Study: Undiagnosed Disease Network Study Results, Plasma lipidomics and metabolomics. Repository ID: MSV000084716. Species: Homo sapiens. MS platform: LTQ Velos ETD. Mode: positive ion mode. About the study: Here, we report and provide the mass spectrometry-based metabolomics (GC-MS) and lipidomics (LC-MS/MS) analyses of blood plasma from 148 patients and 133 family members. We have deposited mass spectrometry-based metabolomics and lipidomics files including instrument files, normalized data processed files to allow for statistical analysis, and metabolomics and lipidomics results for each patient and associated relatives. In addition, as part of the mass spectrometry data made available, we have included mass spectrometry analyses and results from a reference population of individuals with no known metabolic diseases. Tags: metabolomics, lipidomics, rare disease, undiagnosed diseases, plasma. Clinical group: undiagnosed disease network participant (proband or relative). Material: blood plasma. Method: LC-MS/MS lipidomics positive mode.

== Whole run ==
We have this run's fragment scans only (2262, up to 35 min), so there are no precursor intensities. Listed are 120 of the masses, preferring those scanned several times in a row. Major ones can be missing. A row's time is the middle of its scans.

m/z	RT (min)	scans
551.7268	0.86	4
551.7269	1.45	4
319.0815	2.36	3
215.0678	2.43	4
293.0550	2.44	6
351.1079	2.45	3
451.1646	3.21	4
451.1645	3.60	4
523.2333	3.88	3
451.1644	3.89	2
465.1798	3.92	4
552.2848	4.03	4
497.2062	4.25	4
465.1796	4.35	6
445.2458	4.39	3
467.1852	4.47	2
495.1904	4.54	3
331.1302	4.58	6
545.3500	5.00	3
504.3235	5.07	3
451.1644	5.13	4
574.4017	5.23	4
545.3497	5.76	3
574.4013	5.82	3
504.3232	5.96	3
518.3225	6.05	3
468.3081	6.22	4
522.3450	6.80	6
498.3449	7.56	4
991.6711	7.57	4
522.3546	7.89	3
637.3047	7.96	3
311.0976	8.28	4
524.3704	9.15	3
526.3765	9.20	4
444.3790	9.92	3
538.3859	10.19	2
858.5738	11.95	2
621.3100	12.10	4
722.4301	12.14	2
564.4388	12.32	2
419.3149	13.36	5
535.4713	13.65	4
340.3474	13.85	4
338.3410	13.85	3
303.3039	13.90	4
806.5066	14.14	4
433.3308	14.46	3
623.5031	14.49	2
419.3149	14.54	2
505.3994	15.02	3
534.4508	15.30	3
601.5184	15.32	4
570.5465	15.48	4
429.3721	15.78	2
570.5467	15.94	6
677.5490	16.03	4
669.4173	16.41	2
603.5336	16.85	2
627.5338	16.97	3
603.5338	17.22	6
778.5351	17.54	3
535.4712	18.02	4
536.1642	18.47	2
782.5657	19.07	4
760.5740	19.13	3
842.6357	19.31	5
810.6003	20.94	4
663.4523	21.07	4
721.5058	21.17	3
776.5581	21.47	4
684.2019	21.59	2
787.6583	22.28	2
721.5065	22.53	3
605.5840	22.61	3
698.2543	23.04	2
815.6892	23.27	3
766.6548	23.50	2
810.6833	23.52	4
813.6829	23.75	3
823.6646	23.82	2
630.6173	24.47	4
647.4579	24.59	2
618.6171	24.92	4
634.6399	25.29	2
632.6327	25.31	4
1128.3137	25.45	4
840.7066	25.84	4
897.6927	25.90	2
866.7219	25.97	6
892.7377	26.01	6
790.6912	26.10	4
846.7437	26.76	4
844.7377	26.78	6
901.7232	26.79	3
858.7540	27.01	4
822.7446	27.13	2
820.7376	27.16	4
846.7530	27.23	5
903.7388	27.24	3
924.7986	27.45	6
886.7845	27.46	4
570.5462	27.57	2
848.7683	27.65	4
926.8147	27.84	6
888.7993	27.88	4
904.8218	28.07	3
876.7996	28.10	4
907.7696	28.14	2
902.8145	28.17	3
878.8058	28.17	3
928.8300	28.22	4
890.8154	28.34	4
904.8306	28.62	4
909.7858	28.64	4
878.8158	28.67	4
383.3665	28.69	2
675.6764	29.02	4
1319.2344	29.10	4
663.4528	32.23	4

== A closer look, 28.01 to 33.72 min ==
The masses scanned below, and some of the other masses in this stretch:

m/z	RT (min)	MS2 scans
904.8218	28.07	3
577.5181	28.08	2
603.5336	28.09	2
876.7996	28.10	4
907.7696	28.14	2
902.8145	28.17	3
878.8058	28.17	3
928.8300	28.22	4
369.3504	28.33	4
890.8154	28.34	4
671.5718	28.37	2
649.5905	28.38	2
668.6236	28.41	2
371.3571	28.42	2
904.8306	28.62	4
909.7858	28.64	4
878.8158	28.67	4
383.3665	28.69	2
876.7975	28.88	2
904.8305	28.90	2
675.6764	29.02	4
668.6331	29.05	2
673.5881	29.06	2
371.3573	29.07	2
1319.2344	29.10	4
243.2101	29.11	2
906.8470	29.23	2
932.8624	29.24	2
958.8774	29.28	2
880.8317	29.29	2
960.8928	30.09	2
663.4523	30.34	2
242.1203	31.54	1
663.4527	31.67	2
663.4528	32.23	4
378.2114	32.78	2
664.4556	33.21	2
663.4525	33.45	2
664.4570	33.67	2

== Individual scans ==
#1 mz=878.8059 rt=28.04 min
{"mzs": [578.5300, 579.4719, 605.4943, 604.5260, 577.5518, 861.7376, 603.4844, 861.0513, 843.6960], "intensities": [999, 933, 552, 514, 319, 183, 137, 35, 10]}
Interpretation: Tentative composition C55H106NO6+. What was isolated is the M+2 isotope of that ion.

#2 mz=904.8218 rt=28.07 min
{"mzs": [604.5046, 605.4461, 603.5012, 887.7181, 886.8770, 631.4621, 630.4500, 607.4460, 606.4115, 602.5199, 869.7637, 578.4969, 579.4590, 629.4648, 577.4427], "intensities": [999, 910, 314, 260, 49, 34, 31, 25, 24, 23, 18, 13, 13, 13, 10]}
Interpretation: Tentative composition C57H108NO6+. What was isolated is the M+2 isotope of that ion.

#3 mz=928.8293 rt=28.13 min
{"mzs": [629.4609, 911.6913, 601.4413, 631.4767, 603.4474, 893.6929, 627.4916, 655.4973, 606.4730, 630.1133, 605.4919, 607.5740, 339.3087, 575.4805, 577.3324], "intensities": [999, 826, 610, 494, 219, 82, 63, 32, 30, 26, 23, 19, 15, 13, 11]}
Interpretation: Composition C59H110NO6+; not identified further. A better scan would help confirm this. Some main peaks are unassigned, so the spectrum may be mixed.

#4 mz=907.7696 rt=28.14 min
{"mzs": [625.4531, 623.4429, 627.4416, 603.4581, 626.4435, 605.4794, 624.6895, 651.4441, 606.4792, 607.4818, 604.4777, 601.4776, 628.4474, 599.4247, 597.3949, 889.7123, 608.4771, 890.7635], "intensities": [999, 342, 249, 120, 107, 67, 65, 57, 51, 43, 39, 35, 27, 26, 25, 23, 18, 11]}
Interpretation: Composition C57H104NaO6+; not identified further. A better scan would help confirm this. Some main peaks are unassigned, so the spectrum may be mixed.

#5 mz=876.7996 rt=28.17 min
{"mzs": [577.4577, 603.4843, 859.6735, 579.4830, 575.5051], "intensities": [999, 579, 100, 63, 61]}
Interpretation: Tentative composition C55H106NO6+. A better scan would help confirm this. Some main peaks are unassigned, so the spectrum may be mixed.

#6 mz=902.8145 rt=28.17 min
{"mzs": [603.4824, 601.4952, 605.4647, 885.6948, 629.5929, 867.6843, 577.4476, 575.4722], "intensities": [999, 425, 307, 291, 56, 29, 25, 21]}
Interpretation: Tentative composition C57H108NO6+.

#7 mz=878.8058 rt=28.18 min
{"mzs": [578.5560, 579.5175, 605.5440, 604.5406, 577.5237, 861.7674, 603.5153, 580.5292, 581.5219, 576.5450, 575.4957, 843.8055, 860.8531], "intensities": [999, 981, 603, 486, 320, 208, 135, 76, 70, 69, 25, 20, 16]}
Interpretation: Tentative composition C55H106NO6+. What was isolated is the M+2 isotope of that ion.

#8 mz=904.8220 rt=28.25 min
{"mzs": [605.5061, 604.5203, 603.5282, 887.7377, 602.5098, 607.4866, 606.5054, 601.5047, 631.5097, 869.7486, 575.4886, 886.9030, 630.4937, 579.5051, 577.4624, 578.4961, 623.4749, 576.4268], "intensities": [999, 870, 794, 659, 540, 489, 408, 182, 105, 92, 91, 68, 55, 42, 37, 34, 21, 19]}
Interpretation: Composition C57H108NO6+; not identified further. What was isolated is the M+2 isotope of that ion.

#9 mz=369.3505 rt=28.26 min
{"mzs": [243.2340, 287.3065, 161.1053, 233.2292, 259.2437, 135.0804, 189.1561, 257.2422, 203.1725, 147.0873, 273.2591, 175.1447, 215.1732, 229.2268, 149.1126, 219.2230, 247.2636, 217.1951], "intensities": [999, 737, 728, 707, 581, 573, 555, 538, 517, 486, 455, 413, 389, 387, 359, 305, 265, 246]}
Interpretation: Tentative composition C27H45+. A better scan would help confirm this. Some main peaks are unassigned, so the spectrum may be mixed.

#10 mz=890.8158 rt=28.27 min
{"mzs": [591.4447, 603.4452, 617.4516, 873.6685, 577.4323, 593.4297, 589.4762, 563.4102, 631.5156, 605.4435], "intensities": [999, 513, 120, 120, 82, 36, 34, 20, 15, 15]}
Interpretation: Composition C56H108NO6+; not identified further. A better scan would help confirm this. Some main peaks are unassigned, so the spectrum may be mixed.

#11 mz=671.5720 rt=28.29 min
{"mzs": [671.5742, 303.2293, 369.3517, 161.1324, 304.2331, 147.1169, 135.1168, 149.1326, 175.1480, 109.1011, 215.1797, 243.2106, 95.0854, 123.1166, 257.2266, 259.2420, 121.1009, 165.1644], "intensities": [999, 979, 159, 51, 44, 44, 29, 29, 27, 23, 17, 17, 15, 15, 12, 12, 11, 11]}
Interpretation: [M+Na]+ of C45H76O2. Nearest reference: CE 18:2; the fit is partial.
Fragment ions:
  121.1009 C9H13+
  161.1324 C12H17+
  165.1644 C12H21+
  259.2420 C19H31+
  303.2293 C18H32NaO2+
  369.3517 C27H45+
  671.5742 C45H76NaO2+ (precursor)

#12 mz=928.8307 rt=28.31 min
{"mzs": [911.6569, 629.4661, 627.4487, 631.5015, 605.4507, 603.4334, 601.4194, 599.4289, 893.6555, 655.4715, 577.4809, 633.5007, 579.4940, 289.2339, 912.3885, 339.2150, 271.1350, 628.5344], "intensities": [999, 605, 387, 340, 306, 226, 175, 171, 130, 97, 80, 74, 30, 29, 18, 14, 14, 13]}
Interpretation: Tentative composition C59H110NO6+. Some main peaks are unassigned, so the spectrum may be mixed.

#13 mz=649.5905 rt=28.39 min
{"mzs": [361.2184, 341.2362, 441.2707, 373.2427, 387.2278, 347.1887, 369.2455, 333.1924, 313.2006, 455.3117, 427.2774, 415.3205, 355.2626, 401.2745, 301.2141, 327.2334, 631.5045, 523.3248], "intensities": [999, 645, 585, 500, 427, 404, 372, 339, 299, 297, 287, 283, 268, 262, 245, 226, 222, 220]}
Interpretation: Appears at about the same time as scan 11, and the two masses fit one molecule, C45H76O2, as [M+Na]+ there and [M+H]+ here. So this ion is probably C45H77O2+.

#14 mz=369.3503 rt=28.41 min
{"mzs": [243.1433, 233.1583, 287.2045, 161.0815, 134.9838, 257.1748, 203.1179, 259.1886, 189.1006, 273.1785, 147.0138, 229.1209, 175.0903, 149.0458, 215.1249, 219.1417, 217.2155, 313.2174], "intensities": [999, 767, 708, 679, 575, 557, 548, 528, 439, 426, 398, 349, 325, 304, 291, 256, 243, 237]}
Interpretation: Tentative composition C27H45+. A better scan would help confirm this. Some main peaks are unassigned, so the spectrum may be mixed.

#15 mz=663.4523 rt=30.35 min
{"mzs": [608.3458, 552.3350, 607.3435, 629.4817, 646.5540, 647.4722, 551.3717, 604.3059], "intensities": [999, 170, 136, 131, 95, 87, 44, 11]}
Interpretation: Composition C42H64O4P+; not identified further. A better scan would help confirm this. Some main peaks are unassigned, so the spectrum may be mixed.

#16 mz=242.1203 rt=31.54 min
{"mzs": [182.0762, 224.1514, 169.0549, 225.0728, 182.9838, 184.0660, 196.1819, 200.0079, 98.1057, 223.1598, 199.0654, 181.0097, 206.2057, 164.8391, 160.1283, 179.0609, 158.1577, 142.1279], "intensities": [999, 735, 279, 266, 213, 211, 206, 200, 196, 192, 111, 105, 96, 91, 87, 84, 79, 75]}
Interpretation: Tentative composition C12H20NO2S+. Some main peaks are unassigned, so the spectrum may be mixed.

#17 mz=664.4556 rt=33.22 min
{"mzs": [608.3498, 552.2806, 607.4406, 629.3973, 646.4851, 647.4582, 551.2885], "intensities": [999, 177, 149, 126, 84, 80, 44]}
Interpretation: Tentative composition C42H64O4P+. What was isolated is the M+1 isotope of that ion.

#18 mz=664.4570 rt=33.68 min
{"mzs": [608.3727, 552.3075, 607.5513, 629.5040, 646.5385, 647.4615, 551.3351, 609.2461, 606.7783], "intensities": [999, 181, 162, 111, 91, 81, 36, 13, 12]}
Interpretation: Tentative composition C42H64O4P+. What was isolated is the M+1 isotope of that ion.

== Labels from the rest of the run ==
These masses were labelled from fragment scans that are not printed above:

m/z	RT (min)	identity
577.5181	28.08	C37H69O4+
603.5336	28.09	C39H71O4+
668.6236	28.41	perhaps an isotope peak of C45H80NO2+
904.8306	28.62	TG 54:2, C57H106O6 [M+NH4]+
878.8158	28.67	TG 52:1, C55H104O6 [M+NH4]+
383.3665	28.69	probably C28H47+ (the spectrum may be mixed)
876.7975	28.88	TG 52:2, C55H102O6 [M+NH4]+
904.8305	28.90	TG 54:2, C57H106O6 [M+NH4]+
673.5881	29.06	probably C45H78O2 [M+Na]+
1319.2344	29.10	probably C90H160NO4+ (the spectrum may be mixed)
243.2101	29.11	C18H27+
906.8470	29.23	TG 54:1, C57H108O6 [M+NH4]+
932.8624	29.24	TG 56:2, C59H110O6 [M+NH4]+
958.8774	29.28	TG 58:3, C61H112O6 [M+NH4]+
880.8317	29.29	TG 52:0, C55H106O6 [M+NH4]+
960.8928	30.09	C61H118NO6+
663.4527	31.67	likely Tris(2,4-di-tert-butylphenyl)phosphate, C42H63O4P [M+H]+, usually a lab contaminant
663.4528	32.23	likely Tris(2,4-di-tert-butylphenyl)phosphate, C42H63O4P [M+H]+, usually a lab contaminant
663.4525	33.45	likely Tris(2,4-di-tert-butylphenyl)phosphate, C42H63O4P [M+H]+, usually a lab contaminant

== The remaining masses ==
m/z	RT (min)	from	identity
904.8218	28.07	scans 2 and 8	perhaps an isotope peak of C57H108NO6+
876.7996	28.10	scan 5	tentatively C55H106NO6+ (the spectrum may be mixed)
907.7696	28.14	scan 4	probably C57H104NaO6+ (the spectrum may be mixed)
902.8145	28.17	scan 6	tentatively C57H108NO6+
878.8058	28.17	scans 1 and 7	perhaps an isotope peak of C55H106NO6+
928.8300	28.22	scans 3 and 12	probably C59H110NO6+ (the spectrum may be mixed)
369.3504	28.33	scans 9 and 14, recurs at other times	tentatively C27H45+ (the spectrum may be mixed) (perhaps background, or a peak's tail)
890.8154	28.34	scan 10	probably C56H108NO6+ (the spectrum may be mixed)
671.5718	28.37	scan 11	tentatively CE 18:2 or an isomer, C45H76O2 [M+Na]+
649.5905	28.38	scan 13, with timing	probably [M+H]+ of the molecule that gives 671.5718 (tentatively CE 18:2 or an isomer)
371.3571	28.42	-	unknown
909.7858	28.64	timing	probably [M+Na]+ of the molecule that gives 904.8306 (TG 54:2)
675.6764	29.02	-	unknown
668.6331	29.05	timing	probably [M+NH4]+ of the molecule that gives 673.5881 (C45H78O2)
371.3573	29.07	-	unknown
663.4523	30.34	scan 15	probably C42H64O4P+ (the spectrum may be mixed)
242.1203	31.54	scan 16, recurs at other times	tentatively C12H20NO2S+ (the spectrum may be mixed) (perhaps background, or a peak's tail)
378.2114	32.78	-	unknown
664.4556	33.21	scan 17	perhaps an isotope peak of C42H64O4P+
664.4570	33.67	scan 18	perhaps an isotope peak of C42H64O4P+

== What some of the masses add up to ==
- At 28.37 min, 2 masses probably come from one molecule, tentatively CE 18:2 or an isomer (C45H76O2): 671.5718 [M+Na]+ and 649.5905 [M+H]+.
- At 28.62 min, 2 masses probably come from one molecule, TG 54:2 (C57H106O6): 904.8306 [M+NH4]+ and 909.7858 [M+Na]+.
- At 29.06 min, 2 masses probably come from one molecule, C45H78O2: 673.5881 [M+Na]+ and 668.6331 [M+NH4]+.